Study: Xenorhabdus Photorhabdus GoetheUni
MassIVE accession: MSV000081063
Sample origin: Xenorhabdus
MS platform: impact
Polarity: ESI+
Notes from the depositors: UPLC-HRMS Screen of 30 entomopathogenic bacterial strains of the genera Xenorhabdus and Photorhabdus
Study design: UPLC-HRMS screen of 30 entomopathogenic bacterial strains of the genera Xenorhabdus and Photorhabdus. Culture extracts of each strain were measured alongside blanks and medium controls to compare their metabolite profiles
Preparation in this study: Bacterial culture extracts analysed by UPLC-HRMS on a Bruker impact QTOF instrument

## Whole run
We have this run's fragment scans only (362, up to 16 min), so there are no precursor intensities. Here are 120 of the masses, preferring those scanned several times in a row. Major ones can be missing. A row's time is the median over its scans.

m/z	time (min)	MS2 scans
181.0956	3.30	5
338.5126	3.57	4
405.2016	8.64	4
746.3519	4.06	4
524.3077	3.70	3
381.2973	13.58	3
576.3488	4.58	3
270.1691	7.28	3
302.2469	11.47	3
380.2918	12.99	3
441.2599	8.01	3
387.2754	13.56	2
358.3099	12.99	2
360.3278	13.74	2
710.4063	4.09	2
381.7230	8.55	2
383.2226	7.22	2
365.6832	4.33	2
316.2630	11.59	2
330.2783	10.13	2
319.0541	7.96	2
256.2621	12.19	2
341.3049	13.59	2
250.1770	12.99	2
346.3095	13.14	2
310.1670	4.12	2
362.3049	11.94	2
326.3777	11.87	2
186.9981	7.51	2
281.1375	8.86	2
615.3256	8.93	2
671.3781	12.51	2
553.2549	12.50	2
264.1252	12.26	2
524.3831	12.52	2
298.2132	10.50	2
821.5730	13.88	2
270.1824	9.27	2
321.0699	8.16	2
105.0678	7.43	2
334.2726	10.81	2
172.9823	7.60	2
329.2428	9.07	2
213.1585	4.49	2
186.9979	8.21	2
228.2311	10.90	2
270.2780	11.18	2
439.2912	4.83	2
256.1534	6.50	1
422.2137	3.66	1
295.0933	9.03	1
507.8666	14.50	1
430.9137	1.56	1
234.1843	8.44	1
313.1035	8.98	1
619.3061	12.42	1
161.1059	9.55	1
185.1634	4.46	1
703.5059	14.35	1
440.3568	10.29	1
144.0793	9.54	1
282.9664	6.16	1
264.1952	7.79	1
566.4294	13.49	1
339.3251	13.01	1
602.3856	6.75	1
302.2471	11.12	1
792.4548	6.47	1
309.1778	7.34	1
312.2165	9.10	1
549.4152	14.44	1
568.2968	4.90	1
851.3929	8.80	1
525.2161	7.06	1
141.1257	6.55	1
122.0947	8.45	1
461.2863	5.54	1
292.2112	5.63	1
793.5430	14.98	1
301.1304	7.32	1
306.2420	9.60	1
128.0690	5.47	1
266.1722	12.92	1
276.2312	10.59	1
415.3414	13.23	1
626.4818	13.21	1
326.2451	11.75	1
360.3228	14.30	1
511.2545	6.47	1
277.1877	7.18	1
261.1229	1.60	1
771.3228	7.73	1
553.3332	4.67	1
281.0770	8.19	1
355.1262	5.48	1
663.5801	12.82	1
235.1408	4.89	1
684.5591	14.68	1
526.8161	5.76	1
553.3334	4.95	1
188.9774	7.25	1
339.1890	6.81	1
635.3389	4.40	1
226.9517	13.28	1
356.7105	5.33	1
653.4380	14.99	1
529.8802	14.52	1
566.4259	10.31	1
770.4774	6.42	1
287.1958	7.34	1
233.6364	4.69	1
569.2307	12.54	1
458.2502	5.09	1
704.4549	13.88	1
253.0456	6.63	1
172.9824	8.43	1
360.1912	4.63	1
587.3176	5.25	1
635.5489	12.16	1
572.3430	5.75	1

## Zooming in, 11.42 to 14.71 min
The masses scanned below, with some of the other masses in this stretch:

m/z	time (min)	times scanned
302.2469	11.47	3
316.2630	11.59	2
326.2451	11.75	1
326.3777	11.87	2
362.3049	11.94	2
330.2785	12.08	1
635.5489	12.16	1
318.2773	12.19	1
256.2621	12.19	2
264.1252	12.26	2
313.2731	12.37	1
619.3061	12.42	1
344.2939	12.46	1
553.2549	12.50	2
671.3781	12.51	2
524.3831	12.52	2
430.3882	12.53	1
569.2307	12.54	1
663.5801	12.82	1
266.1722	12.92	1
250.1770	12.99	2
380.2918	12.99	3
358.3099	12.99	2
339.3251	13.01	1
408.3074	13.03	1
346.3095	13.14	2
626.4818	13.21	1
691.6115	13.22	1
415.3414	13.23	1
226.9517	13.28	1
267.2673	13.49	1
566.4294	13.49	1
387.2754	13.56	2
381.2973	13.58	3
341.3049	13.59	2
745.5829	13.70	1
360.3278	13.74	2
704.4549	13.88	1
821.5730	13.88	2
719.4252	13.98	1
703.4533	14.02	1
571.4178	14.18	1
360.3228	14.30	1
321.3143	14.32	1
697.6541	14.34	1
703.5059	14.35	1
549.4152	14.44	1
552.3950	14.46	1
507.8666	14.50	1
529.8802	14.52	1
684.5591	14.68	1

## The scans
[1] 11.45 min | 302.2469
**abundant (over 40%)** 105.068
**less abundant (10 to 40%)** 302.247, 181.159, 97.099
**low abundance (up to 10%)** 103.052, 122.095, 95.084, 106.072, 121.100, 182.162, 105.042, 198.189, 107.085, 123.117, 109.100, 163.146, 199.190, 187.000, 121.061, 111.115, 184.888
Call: The ion is C20H32NO+. (p = 1.00). Likely class: Fatty Acyls.
Peaks:
  m/z 95.084 C7H11+
  m/z 97.099 C7H13+
  m/z 103.052 C8H7+
  m/z 105.068 C8H9+
  m/z 122.095 C8H12N+
  m/z 181.159 C12H21O+
  m/z 302.247 C20H32NO+ (precursor)

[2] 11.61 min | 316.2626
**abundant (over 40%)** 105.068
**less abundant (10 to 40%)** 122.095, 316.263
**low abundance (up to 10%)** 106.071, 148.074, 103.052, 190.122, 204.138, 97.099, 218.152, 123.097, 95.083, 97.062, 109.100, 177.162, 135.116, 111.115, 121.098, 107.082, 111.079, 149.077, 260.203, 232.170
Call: The ion is C21H34NO+. (p = 1.00).
Peaks:
  m/z 105.068 C8H9+
  m/z 122.095 C8H12N+
  m/z 148.074 C9H10NO+
  m/z 316.263 C21H34NO+ (precursor)

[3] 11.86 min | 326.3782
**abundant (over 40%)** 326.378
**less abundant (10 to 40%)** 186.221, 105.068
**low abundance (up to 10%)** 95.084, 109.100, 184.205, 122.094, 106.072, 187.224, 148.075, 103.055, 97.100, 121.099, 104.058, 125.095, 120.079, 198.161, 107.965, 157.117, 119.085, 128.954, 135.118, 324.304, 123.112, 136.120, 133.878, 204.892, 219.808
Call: Likely Didecyl-dimethylammonium, CCCCCCCCCC[N+](C)(C)CCCCCCCCCC or a close isomer (C22H48N, [M]+). This scan alone may not settle the call. (p = 0.78).
Chance of each structure for C22H48N [M]+:
  Didecyl-dimethylammonium, CCCCCCCCCC[N+](C)(C)CCCCCCCCCC (0.46)
  something else (0.54)
Peaks:
  m/z 184.205 C12H26N+
  m/z 186.221 C12H28N+
  m/z 326.378 C22H48N+ (precursor)

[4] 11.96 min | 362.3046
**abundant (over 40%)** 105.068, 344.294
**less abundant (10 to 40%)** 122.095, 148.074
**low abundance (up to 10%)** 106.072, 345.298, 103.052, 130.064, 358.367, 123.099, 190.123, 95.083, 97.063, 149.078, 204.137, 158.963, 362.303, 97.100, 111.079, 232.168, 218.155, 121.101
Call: The ion is C23H40NO2+. (p = 1.00).
Peaks:
  m/z 103.052 C8H7+
  m/z 105.068 C8H9+
  m/z 122.095 C8H12N+
  m/z 148.074 C9H10NO+
  m/z 344.294 C23H38NO+
  m/z 362.303 C23H40NO2+ (precursor)

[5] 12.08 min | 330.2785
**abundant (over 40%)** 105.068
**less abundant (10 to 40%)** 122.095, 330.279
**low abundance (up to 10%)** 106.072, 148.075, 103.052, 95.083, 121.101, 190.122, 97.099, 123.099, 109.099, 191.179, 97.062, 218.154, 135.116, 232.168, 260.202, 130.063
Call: The ion is C22H36NO+. (p = 1.00).
Peaks:
  m/z 103.052 C8H7+
  m/z 105.068 C8H9+
  m/z 122.095 C8H12N+
  m/z 148.075 C9H10NO+
  m/z 330.279 C22H36NO+ (precursor)

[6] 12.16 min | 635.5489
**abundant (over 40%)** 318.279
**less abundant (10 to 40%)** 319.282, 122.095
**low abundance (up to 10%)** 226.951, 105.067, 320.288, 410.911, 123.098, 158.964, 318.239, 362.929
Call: C42H71N2O2+; most likely C21H35NO as [2M+H]+. No structure assigned. Another ion of the same compound would help confirm this. (p = 0.89).
Peaks:
  m/z 105.067 C8H9+
  m/z 122.095 C8H12N+
  m/z 318.279 C21H36NO+

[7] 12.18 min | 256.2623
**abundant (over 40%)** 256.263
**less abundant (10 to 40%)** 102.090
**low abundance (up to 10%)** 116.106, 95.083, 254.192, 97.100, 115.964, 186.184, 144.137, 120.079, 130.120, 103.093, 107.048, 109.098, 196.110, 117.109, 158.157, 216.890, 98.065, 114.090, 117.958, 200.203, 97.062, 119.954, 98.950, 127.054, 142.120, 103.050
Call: C16H34NO+; most likely C16H33NO as [M+H]+. No structure assigned. (p = 0.94). Likely class: Fatty Acyls.
Chance of each structure for C16H33NO [M+H]+:
  Palmitamide, CCCCCCCCCCCCCCCC(N)=O (0.10)
  N,N-dimethyltetradecanamide, CCCCCCCCCCCCCC(=O)N(C)C (0.05)
  N-methylpentadecanamide, CCCCCCCCCCCCCCC(=O)NC (0.04)
  something else (0.81)
Peaks:
  m/z 95.083 C7H11+
  m/z 97.100 C7H13+
  m/z 102.090 C5H12NO+
  m/z 114.090 C6H12NO+
  m/z 116.106 C6H14NO+
  m/z 130.120 C7H16NO+
  m/z 142.120 C8H16NO+
  m/z 144.137 C8H18NO+
  m/z 186.184 C11H24NO+
  m/z 256.263 C16H34NO+ (precursor)

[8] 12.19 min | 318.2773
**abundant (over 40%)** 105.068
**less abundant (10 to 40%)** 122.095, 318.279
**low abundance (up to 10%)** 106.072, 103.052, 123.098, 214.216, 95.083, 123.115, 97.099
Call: Appears at about the same time as scan 6, and together they fit one molecule, C21H35NO, as [2M+H]+ there and [M+H]+ here. The ion is then C21H36NO+.
Peaks:
  m/z 105.068 C8H9+
  m/z 122.095 C8H12N+
  m/z 318.279 C21H36NO+ (precursor)

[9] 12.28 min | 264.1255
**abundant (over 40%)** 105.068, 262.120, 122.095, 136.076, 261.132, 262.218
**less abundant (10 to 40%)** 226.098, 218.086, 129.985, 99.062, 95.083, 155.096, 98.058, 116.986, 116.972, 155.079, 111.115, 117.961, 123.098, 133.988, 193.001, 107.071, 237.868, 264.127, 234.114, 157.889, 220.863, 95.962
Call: Mass differences fit CH2O to 234.114. By mass alone: 111.115 C8H15+. No confident formula. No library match.

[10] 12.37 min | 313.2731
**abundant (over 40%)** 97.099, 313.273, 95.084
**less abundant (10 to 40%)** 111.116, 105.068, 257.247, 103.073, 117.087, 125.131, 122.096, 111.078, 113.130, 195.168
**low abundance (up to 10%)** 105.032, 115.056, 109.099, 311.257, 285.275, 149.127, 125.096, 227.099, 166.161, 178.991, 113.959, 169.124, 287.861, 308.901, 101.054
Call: Ion formula probably C19H37O3+. (p = 0.73).
Peaks:
  m/z 95.084 C7H11+
  m/z 97.099 C7H13+
  m/z 103.073 C5H11O2+
  m/z 105.068 C8H9+
  m/z 109.099 C8H13+
  m/z 111.078 C7H11O+
  m/z 111.116 C8H15+
  m/z 125.096 C8H13O+
  m/z 125.131 C9H17+
  m/z 257.247 C16H33O2+
  m/z 285.275 C18H37O2+
  m/z 313.273 C19H37O3+ (precursor)

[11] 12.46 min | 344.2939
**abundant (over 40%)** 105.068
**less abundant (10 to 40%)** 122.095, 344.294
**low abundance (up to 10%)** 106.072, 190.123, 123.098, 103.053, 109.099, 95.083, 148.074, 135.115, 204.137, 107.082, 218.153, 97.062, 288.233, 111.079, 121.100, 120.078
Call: C23H38NO+; most likely C23H37NO as [M+H]+. No structure assigned. (p = 0.74).
Peaks:
  m/z 105.068 C8H9+
  m/z 122.095 C8H12N+
  m/z 344.294 C23H38NO+ (precursor)

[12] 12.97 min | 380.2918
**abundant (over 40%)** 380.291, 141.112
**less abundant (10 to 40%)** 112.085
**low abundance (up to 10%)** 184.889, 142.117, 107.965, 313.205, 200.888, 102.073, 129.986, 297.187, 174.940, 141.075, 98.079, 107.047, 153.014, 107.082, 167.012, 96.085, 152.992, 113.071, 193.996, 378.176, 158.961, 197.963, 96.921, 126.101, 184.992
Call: C24H39NNaO+; most likely C24H39NO as [M+Na]+. No structure assigned. Another ion of the same compound would help confirm this. (p = 0.90)

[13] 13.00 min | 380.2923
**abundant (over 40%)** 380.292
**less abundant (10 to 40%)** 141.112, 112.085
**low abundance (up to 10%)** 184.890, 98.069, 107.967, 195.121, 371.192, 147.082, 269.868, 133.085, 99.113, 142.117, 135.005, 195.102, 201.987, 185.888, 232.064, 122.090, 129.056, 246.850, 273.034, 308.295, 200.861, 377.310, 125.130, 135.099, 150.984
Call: C24H39NNaO+; most likely C24H39NO as [M+Na]+. No structure assigned. Another ion of the same compound would help confirm this. (p = 0.90).
Peaks:
  m/z 125.130 C9H17+
  m/z 308.295 C20H38NO+
  m/z 380.292 C24H39NNaO+ (precursor)

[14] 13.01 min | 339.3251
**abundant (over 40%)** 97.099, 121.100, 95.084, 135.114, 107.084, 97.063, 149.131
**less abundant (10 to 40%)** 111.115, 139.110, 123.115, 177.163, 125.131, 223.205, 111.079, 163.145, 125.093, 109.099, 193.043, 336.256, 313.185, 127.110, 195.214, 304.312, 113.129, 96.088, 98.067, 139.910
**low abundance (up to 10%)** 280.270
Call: The ion is C22H43O2+. (p = 1.00).
Peaks:
  m/z 95.084 C7H11+
  m/z 97.063 C6H9O+
  m/z 97.099 C7H13+
  m/z 107.084 C8H11+
  m/z 109.099 C8H13+
  m/z 111.079 C7H11O+
  m/z 111.115 C8H15+
  m/z 121.100 C9H13+
  m/z 123.115 C9H15+
  m/z 125.131 C9H17+
  m/z 127.110 C8H15O+
  m/z 135.114 C10H15+
  m/z 139.110 C9H15O+
  m/z 149.131 C11H17+
  m/z 177.163 C13H21+
  m/z 223.205 C15H27O+

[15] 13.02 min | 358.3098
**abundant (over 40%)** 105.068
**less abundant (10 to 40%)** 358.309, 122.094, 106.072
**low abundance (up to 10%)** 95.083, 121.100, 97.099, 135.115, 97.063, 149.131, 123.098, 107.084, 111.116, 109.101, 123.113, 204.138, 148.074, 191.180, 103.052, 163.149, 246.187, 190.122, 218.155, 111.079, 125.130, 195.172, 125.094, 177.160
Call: Elutes with scan 12, and together they fit one molecule, C24H39NO, as [M+Na]+ there and [M+H]+ here. The ion is then C24H40NO+.
Peaks:
  m/z 95.083 C7H11+
  m/z 97.063 C6H9O+
  m/z 97.099 C7H13+
  m/z 105.068 C8H9+
  m/z 121.100 C9H13+
  m/z 122.094 C8H12N+
  m/z 135.115 C10H15+
  m/z 149.131 C11H17+
  m/z 358.309 C24H40NO+ (precursor)

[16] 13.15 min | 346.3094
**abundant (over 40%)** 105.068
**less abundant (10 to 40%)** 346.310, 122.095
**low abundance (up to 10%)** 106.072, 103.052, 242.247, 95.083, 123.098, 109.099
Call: C23H40NO+; most likely C23H39NO as [M+H]+. No structure assigned. (p = 1.00).
Chance of each structure for C23H39NO [M+H]+:
  N-(2-phenylethyl)pentadecanamide, CCCCCCCCCCCCCCC(=O)NCCc1ccccc1 (0.05)
  something else (0.95)
Peaks:
  m/z 105.068 C8H9+
  m/z 122.095 C8H12N+
  m/z 346.310 C23H40NO+ (precursor)

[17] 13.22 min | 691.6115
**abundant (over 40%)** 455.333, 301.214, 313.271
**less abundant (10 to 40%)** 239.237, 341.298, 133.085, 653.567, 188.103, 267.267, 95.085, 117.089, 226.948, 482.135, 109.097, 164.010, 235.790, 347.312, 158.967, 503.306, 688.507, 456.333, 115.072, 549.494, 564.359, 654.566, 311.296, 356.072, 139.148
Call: Ion formula probably C46H79N2O2+. Another ion of the same compound would help confirm this.

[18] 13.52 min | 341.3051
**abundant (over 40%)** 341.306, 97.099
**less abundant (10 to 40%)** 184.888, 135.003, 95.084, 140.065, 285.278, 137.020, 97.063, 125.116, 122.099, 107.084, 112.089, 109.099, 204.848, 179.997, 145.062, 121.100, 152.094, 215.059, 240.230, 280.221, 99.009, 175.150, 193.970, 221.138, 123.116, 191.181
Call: The ion is C21H41O3+. This scan alone may not settle the call. Some main peaks are unassigned, so the spectrum may be mixed.

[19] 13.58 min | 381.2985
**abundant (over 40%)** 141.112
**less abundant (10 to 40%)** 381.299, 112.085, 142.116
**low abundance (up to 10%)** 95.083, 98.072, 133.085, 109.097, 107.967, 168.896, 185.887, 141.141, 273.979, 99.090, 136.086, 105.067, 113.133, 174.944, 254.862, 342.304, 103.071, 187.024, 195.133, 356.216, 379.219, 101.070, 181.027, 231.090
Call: Ion formula probably C21H42NaO4+. This scan alone may not settle the call. Some main peaks are unassigned, so the spectrum may be mixed.

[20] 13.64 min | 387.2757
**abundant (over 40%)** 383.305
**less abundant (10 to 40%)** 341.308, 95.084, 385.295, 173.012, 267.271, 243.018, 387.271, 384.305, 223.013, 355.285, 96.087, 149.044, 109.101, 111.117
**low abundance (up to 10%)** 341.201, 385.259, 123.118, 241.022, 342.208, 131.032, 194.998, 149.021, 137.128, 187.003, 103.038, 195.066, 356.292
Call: By mass alone: 111.117 C8H15+, 109.101 C8H13+. No confident formula. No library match.

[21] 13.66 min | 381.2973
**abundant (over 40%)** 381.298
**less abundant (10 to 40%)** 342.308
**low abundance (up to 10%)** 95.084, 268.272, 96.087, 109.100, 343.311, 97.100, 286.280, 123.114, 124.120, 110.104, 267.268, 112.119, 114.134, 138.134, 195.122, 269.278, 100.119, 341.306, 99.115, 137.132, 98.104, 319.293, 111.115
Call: Tentatively the lipid MG 18:0 (C21H42O4, [M+Na]+). (p = 0.65).
Peaks:
  m/z 97.100 C7H13+
  m/z 99.115 C7H15+
  m/z 109.100 C8H13+
  m/z 111.115 C8H15+
  m/z 137.132 C10H17+
  m/z 267.268 C18H35O+
  m/z 319.293 C20H40NaO+
  m/z 381.298 C21H42NaO4+ (precursor)

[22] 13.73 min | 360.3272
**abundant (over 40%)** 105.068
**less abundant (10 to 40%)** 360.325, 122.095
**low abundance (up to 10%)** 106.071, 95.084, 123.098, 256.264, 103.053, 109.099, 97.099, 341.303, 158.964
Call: C24H42NO+; most likely C24H41NO as [M+H]+. No structure assigned. (p = 0.98).
Peaks:
  m/z 95.084 C7H11+
  m/z 105.068 C8H9+
  m/z 122.095 C8H12N+
  m/z 360.325 C24H42NO+ (precursor)

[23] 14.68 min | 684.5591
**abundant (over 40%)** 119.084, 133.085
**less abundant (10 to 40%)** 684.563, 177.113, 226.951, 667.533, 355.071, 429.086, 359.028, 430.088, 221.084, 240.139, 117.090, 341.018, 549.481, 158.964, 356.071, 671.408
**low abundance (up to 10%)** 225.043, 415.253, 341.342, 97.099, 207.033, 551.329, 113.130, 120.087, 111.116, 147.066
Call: The ion is C36H78NO10+. (p = 0.93). Likely class: Organooxygen compounds.
Peaks:
  m/z 97.099 C7H13+
  m/z 111.116 C8H15+
  m/z 113.130 C8H17+
  m/z 117.090 C6H13O2+
  m/z 119.084 C9H11+
  m/z 240.139 C9H22NO6+
  m/z 341.342 C22H45O2+
  m/z 415.253 C18H39O10+
  m/z 549.481 C35H65O4+
  m/z 667.533 C36H75O10+
  m/z 684.563 C36H78NO10+ (precursor)

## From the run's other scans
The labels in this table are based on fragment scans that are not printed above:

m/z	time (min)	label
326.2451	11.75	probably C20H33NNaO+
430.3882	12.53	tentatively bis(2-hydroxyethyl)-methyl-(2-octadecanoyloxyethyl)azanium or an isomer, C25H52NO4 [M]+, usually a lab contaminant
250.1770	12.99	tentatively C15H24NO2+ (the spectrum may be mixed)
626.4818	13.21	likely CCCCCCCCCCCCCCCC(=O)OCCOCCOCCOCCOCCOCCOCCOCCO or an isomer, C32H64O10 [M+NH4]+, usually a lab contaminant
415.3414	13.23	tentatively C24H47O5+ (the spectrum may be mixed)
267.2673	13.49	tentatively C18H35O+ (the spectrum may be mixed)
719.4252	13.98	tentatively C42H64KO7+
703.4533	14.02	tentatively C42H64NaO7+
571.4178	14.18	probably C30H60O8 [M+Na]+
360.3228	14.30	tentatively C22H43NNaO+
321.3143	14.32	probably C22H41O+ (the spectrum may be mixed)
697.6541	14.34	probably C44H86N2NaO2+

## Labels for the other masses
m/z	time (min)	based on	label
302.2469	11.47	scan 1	C20H32NO+
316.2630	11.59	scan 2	C21H34NO+
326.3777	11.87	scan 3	likely Didecyl-dimethylammonium or an isomer, C22H48N [M]+, usually a lab contaminant
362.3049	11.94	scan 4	C23H40NO2+
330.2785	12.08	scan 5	C22H36NO+
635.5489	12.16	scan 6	probably C21H35NO [2M+H]+
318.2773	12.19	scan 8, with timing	probably [M+H]+ of the molecule that gives 635.5489 (C21H35NO)
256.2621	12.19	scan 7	probably C16H33NO [M+H]+
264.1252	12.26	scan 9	not assigned
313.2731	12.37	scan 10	tentatively C19H37O3+
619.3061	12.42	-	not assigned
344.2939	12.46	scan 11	probably C23H37NO [M+H]+
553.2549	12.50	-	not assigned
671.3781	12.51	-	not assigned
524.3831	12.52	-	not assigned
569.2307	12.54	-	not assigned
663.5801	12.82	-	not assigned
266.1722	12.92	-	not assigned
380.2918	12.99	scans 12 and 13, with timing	probably [M+Na]+ of the molecule that gives 358.3099 (C24H39NO)
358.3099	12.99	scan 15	probably C24H39NO [M+H]+
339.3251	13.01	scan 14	C22H43O2+
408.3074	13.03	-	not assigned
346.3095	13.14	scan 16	probably C23H39NO [M+H]+
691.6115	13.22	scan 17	tentatively C46H79N2O2+
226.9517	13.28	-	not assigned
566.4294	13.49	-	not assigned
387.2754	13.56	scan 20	not assigned
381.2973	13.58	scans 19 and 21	tentatively MG 18:0, C21H42O4 [M+Na]+
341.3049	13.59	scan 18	probably C21H41O3+ (the spectrum may be mixed)
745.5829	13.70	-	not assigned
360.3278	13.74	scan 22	probably C24H41NO [M+H]+
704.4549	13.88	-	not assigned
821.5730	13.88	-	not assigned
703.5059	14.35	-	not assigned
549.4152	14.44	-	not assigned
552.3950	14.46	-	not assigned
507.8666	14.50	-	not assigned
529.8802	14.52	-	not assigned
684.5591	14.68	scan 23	C36H78NO10+

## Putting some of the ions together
- At 12.16 min, 2 masses probably come from one molecule, C21H35NO: 635.5489 [2M+H]+ and 318.2773 [M+H]+.
- At 12.99 min, 2 masses probably come from one molecule, C24H39NO: 358.3099 [M+H]+ and 380.2918 [M+Na]+.